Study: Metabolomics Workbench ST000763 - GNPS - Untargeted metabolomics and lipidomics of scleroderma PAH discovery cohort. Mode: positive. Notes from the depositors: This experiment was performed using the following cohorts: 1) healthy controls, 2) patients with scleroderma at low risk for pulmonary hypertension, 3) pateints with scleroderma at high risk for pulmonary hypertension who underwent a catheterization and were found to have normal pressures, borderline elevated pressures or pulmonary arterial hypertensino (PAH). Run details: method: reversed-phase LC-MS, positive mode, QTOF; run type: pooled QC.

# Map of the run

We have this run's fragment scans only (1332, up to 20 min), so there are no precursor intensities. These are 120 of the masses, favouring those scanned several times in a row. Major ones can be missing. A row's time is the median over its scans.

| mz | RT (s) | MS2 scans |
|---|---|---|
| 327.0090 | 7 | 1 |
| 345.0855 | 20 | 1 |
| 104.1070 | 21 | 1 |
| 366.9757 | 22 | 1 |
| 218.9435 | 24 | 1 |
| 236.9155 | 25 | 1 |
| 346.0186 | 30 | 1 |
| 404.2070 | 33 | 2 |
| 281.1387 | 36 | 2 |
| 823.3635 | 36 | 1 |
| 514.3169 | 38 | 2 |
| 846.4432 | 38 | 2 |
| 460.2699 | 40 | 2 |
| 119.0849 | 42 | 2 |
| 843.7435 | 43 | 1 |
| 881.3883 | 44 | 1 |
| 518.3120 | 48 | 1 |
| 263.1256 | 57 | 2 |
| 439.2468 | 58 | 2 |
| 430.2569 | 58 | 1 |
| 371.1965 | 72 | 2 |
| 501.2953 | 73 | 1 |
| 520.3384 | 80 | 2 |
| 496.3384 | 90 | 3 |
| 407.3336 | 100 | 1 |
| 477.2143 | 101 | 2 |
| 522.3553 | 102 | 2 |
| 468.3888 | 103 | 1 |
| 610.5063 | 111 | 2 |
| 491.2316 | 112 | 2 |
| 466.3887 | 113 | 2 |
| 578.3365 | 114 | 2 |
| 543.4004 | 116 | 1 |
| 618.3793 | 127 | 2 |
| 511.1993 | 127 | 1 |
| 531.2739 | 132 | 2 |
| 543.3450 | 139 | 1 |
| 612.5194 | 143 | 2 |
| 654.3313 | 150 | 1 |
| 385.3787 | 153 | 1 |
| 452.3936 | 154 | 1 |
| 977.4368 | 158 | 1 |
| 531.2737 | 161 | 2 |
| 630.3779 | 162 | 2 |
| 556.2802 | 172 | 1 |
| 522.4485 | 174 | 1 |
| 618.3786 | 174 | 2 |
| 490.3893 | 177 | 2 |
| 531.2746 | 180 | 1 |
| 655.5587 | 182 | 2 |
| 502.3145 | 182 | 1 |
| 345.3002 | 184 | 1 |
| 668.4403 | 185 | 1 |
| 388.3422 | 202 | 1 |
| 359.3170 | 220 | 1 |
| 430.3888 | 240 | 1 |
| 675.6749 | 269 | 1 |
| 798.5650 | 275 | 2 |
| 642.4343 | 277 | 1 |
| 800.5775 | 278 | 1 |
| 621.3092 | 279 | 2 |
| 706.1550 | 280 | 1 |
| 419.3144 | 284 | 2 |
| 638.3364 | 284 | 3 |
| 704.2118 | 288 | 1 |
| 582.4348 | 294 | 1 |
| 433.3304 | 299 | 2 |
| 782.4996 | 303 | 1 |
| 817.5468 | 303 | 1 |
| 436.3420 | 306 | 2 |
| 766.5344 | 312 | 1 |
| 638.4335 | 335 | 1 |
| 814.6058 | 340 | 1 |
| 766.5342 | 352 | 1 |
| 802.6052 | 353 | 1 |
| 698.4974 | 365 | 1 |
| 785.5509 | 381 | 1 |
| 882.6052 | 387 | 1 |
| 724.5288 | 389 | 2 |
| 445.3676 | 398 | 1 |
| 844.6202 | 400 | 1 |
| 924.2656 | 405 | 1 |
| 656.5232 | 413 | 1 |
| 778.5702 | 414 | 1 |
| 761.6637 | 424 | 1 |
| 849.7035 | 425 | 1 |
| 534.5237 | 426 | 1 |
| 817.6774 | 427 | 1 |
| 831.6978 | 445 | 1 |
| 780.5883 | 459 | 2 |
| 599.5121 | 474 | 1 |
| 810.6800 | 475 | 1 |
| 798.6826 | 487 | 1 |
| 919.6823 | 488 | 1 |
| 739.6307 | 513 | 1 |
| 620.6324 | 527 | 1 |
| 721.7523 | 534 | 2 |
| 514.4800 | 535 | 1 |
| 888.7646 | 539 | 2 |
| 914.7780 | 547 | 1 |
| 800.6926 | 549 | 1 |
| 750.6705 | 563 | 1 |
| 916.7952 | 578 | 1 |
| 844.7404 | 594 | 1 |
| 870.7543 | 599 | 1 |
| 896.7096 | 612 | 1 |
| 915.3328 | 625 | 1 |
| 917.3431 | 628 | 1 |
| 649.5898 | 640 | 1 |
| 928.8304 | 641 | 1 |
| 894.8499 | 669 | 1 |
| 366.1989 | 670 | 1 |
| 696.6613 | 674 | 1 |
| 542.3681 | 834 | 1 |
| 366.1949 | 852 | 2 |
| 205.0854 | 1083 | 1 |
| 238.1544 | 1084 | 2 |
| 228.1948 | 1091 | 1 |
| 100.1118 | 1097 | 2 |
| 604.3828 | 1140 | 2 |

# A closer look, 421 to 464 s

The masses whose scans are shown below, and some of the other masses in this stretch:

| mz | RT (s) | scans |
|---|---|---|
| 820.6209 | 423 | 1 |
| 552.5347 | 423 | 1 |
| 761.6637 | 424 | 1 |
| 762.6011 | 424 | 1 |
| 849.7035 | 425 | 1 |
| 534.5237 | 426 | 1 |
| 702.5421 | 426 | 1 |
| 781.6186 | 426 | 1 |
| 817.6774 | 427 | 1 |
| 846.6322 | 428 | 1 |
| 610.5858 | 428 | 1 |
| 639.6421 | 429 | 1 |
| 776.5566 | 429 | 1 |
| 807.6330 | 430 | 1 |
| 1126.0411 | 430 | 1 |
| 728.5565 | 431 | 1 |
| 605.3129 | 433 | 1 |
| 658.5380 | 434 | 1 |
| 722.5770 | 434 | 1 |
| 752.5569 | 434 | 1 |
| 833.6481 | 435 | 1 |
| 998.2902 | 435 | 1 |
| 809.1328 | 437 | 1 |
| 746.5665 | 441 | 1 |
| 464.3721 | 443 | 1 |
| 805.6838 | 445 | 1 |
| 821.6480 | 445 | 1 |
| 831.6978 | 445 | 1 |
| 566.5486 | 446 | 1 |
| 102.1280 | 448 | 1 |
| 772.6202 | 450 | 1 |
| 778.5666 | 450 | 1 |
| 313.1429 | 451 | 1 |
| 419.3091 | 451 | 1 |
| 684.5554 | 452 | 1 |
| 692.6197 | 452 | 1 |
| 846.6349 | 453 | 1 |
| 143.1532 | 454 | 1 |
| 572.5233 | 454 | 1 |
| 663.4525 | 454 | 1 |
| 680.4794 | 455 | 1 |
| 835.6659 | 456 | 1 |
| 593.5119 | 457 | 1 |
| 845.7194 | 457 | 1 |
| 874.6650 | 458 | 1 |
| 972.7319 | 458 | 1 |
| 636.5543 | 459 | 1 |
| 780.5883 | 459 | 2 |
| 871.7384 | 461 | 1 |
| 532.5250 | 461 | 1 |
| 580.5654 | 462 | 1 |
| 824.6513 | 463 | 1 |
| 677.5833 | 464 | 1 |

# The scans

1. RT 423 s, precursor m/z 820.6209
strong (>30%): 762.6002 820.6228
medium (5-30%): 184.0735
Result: Ion formula probably C48H87NO7P+. A better scan would help confirm this.

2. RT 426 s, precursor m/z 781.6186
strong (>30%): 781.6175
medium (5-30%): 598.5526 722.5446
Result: Ion C43H87N2NaO6P+, likely [M+Na]+ of C43H87N2O6P; structure open. Likely class: Sphingolipids.
Fragment ions: 722.5446 C40H78NNaO6P+ (C3H9N lost) | 781.6175 C43H87N2NaO6P+ (precursor)

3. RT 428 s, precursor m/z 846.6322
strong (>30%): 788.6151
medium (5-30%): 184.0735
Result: Ion C50H89NO7P+, likely [M+H]+ of C50H88NO7P; structure open.
Fragment ions: 184.0735 C5H15NO4P+ | 788.6151 C48H85O6P+•

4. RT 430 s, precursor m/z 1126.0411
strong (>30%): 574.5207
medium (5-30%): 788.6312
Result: Ion formula probably C70H138N2NaO6+. This ion alone may not settle the call.

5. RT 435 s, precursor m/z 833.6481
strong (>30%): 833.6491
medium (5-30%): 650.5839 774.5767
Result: [M+Na]+ of SM 42:3;O2, C47H91N2O6P.
Fragment ions: 774.5767 C44H82NNaO6P+ (C3H9N lost) | 833.6491 C47H91N2NaO6P+ (precursor)

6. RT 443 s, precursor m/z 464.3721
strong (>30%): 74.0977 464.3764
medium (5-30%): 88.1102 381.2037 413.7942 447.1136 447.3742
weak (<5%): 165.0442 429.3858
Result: Ion formula probably C28H50NO4+. A better scan would help confirm this.
Chance of each structure for C28H49NO4 [M+H]+: CCCCNC(=O)CCC(C)C1CCC2C3C(O)CC4CC(O)CCC4(C)C3CC(O)C12C: 20% | CCC(C)NC(=O)CCC(C)C1CCC2C3C(O)CC4CC(O)CCC4(C)C3CC(O)C12C: 4% | other: 76%
Fragment ions: 74.0977 C4H12N+ | 447.3742 C28H49NO3+• | 464.3764 C28H50NO4+ (precursor)

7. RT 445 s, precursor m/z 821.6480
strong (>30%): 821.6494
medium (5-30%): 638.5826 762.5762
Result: Ion C46H91N2NaO6P+, likely [M+Na]+ of C46H91N2O6P; structure open. Likely class: Sphingolipids.
Fragment ions: 762.5762 C43H82NNaO6P+ (C3H9N lost) | 821.6494 C46H91N2NaO6P+ (precursor)

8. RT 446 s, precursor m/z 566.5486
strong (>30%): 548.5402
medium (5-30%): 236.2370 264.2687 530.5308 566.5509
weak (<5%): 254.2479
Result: Tentatively the lipid Cer 36:1;O2 (C36H71NO3, [M+H]+).
Fragment ions: 236.2370 C16H30N+ | 254.2479 C16H32NO+ | 264.2687 C18H34N+ | 530.5308 C36H68NO+ (2 H2O lost) | 548.5402 C36H70NO2+ (H2O lost) | 566.5509 C36H72NO3+ (precursor)

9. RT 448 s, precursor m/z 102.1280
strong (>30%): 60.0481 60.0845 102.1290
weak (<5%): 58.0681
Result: Ion formula probably C6H16N+.

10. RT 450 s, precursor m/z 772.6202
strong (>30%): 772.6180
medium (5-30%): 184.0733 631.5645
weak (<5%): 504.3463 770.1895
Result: Ion C44H87NO7P+, likely [M+H]+ of C44H86NO7P; structure open. Likely class: Glycerophospholipids.
Fragment ions: 184.0733 C5H15NO4P+ | 504.3463 C26H51NO6P+ | 631.5645 C41H75O4+ | 772.6180 C44H87NO7P+ (precursor)

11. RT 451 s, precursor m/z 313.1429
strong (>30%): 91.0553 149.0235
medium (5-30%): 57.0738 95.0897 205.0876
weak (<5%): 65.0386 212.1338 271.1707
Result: Likely Benzyl butyl phthalate, CCCCOC(=O)c1ccccc1C(=O)OCc1ccccc1 or a close isomer (C19H20O4, [M+H]+). Likely class: Benzene and substituted derivatives.
Chance of each structure for C19H20O4 [M+H]+: Benzyl butyl phthalate, CCCCOC(=O)c1ccccc1C(=O)OCc1ccccc1: 44% | other: 56%
Fragment ions: 65.0386 C5H5+ | 91.0553 C7H7+ | 149.0235 C8H5O3+ | 205.0876 C12H13O3+

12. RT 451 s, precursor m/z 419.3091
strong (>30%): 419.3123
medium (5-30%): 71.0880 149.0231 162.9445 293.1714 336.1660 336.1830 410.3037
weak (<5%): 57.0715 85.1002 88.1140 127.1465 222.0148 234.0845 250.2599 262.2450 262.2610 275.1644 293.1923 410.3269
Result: Ion formula probably C24H44NaO4+. A better scan would help confirm this.

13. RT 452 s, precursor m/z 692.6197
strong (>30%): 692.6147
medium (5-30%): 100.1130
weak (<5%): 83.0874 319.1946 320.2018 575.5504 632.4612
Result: Ion C43H82NO5+, likely [M+H]+ of C43H81NO5; structure open. Likely class: Glycerolipids.
Fragment ions: 100.1130 C6H14N+ | 692.6147 C43H82NO5+ (precursor)

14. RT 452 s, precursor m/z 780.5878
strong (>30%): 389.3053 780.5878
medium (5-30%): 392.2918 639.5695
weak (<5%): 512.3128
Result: Tentatively the lipid PE O-40:5 (C45H82NO7P, [M+H]+).
Fragment ions: 389.3053 C25H41O3+ | 392.2918 C20H43NO4P+ | 512.3128 C27H47NO6P+ | 639.5695 C43H75O3+ | 780.5878 C45H83NO7P+ (precursor)

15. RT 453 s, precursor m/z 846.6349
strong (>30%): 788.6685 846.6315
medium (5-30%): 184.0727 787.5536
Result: Ion formula probably C48H90NNaO7P+. A better scan would help confirm this.

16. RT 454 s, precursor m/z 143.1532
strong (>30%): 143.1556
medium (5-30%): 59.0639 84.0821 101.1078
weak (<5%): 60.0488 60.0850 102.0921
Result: Ion C8H19N2+, likely [M+H]+ of C8H18N2; structure open. Likely class: Organonitrogen compounds.
Chance of each structure for C8H18N2 [M+H]+: N,N'-di(propan-2-yl)ethene-1,2-diamine, CC(C)NC=CNC(C)C: 6% | N,N'-di(propan-2-yl)ethanimidamide, CC(=NC(C)C)NC(C)C: 6% | other: 88%
Fragment ions: 84.0821 C5H10N+ (C3H9N lost) | 101.1078 C5H13N2+ (C3H6 lost) | 143.1556 C8H19N2+ (precursor)

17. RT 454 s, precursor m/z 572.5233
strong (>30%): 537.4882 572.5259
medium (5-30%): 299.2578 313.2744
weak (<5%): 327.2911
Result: [M+NH4]+ of DG 15:0_16:0, C34H66O5 (rule-based lipid annotation).
Fragment ions: 299.2578 C18H35O3+ | 313.2744 C19H37O3+ | 327.2911 C20H39O3+ | 537.4882 C34H65O4+ (H2O + NH3 lost) | 572.5259 C34H70NO5+ (precursor)

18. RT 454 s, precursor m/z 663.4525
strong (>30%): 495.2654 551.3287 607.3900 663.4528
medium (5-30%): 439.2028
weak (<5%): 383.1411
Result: Putatively Tris(2,4-di-tert-butylphenyl)phosphate (C42H63O4P, [M+H]+): CC(C)(C)c1ccc(OP(=O)(Oc2ccc(C(C)(C)C)cc2C(C)(C)C)Oc2ccc(C(C)(C)C)cc2C(C)(C)C)c(C(C)(C)C)c1. Class: Organic acids and derivatives > Organic phosphoric acids and derivatives.
Fragment ions: 383.1411 C22H24O4P+ | 439.2028 C26H32O4P+ | 495.2654 C30H40O4P+ | 551.3287 C34H48O4P+ | 607.3900 C38H56O4P+ (C4H8 lost) | 663.4528 C42H64O4P+ (precursor)

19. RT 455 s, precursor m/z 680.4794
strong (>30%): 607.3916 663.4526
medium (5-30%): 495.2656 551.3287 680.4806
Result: Appears at about the same time as scan 18, and the two masses fit one molecule, C42H63O4P, as [M+H]+ there and [M+NH4]+ here. Likely Tris(2,4-di-tert-butylphenyl)phosphate, CC(C)(C)c1ccc(OP(=O)(Oc2ccc(C(C)(C)C)cc2C(C)(C)C)Oc2ccc(C(C)(C)C)cc2C(C)(C)C)c(C(C)(C)C)c1 (C42H63O4P, [M+NH4]+). Likely class: Organic phosphoric acids and derivatives.
Chance of each structure for C42H63O4P [M+NH4]+: Tris(2,4-di-tert-butylphenyl)phosphate, CC(C)(C)c1ccc(OP(=O)(Oc2ccc(C(C)(C)C)cc2C(C)(C)C)Oc2ccc(C(C)(C)C)cc2C(C)(C)C)c(C(C)(C)C)c1: 73% | tris(3,5-ditert-butylphenyl) phosphate, CC(C)(C)c1cc(OP(=O)(Oc2cc(C(C)(C)C)cc(C(C)(C)C)c2)Oc2cc(C(C)(C)C)cc(C(C)(C)C)c2)cc(C(C)(C)C)c1: 4% | other: 23%
Fragment ions: 495.2656 C30H40O4P+ | 551.3287 C34H48O4P+ | 607.3916 C38H56O4P+ (C4H11N lost) | 663.4526 C42H64O4P+ (NH3 lost) | 680.4806 C42H67NO4P+ (precursor)

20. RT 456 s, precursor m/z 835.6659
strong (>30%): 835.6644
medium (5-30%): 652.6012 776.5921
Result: [M+Na]+ of SM 42:2;O2, C47H93N2O6P.
Fragment ions: 776.5921 C44H84NNaO6P+ (C3H9N lost) | 835.6644 C47H93N2NaO6P+ (precursor)

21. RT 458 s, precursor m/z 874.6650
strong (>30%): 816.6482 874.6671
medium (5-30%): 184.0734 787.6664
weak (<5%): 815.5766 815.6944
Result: Ion formula probably C52H93NO7P+.
Fragment ions: 184.0734 C5H15NO4P+ | 874.6671 C52H93NO7P+ (precursor)

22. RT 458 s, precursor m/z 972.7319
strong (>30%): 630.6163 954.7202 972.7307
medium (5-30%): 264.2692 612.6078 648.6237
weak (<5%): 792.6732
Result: Tentatively the lipid Hex2Cer 42:2;O2 (C54H101NO13, [M+H]+).
Fragment ions: 264.2692 C18H34N+ | 612.6078 C42H78NO+ | 630.6163 C42H80NO2+ | 792.6732 C48H90NO7+ | 954.7202 C54H100NO12+ (H2O lost) | 972.7307 C54H102NO13+ (precursor)

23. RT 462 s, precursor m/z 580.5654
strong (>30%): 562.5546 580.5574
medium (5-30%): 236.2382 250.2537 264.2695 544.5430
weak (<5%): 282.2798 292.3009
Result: Tentatively the lipid Cer 37:1;O2 (C37H73NO3, [M+H]+).
Fragment ions: 236.2382 C16H30N+ | 250.2537 C17H32N+ | 264.2695 C18H34N+ | 282.2798 C18H36NO+ | 292.3009 C20H38N+ | 544.5430 C37H70NO+ (2 H2O lost) | 562.5546 C37H72NO2+ (H2O lost)

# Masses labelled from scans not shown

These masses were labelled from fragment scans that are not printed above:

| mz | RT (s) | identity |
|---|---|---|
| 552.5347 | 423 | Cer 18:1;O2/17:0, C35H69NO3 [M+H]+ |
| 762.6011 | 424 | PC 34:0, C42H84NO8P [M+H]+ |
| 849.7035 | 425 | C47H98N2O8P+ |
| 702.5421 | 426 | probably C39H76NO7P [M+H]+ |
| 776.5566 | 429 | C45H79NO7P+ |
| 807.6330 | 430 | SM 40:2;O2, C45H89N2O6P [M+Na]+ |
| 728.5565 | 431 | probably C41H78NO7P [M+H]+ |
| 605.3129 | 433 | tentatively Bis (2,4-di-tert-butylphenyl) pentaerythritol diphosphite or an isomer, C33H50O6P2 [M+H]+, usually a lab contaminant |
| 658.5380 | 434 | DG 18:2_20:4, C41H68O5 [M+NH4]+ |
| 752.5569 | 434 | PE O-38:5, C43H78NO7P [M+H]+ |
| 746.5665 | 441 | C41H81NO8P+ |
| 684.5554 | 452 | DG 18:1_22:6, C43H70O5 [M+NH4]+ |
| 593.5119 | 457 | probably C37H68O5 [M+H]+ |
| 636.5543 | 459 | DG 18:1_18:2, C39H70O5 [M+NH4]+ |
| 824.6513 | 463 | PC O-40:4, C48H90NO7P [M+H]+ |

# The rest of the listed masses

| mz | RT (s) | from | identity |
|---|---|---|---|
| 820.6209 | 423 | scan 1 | tentatively C48H87NO7P+ |
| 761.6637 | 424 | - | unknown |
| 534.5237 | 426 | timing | probably [M+H-H2O]+ of the molecule that gives 552.5347 (Cer 18:1;O2/17:0) |
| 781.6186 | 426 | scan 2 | probably C43H87N2O6P [M+Na]+ |
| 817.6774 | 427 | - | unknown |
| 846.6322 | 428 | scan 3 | probably C50H88NO7P [M+H]+ |
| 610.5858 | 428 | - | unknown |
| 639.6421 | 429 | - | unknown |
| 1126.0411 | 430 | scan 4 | tentatively C70H138N2NaO6+ |
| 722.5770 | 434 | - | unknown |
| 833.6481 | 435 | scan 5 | SM 42:3;O2, C47H91N2O6P [M+Na]+ |
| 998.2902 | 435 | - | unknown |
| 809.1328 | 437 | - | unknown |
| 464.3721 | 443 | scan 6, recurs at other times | tentatively C28H50NO4+ (perhaps background, or a peak's tail) |
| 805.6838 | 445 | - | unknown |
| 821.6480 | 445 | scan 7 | probably C46H91N2O6P [M+Na]+ |
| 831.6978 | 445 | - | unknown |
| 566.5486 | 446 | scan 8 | tentatively Cer 36:1;O2, C36H71NO3 [M+H]+ |
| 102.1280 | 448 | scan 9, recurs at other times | tentatively C6H16N+ (perhaps background, or a peak's tail) |
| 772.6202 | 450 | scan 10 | probably C44H86NO7P [M+H]+ |
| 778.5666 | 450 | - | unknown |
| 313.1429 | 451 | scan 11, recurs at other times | likely Benzyl butyl phthalate or an isomer, C19H20O4 [M+H]+, usually a lab contaminant (perhaps background, or a peak's tail) |
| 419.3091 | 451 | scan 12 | tentatively C24H44NaO4+ |
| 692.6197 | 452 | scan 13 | probably C43H81NO5 [M+H]+ |
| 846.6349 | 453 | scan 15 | tentatively C48H90NNaO7P+ |
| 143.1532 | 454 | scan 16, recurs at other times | probably C8H18N2 [M+H]+ (perhaps background, or a peak's tail) |
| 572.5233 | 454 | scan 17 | DG 15:0_16:0, C34H66O5 [M+NH4]+ |
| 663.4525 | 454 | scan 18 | putatively Tris(2,4-di-tert-butylphenyl)phosphate, C42H63O4P [M+H]+, usually a lab contaminant |
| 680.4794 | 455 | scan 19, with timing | probably [M+NH4]+ of the molecule that gives 663.4525 (putatively Tris(2,4-di-tert-butylphenyl)phosphate), usually a lab contaminant |
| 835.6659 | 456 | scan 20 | SM 42:2;O2, C47H93N2O6P [M+Na]+ |
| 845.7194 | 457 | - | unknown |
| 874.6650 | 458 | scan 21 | tentatively C52H93NO7P+ |
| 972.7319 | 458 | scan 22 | tentatively Hex2Cer 42:2;O2, C54H101NO13 [M+H]+ |
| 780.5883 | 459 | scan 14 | tentatively PE O-40:5, C45H82NO7P [M+H]+ |
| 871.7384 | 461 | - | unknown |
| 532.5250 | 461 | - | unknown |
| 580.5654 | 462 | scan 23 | tentatively Cer 37:1;O2, C37H73NO3 [M+H]+ |
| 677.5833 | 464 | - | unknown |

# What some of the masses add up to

- At 423 s, 2 masses probably come from one molecule, Cer 18:1;O2/17:0 (C35H69NO3): 552.5347 [M+H]+ and 534.5237 [M+H-H2O]+.
- At 454 s, 2 masses probably come from one molecule, putatively Tris(2,4-di-tert-butylphenyl)phosphate (C42H63O4P), usually a lab contaminant: 663.4525 [M+H]+ and 680.4794 [M+NH4]+.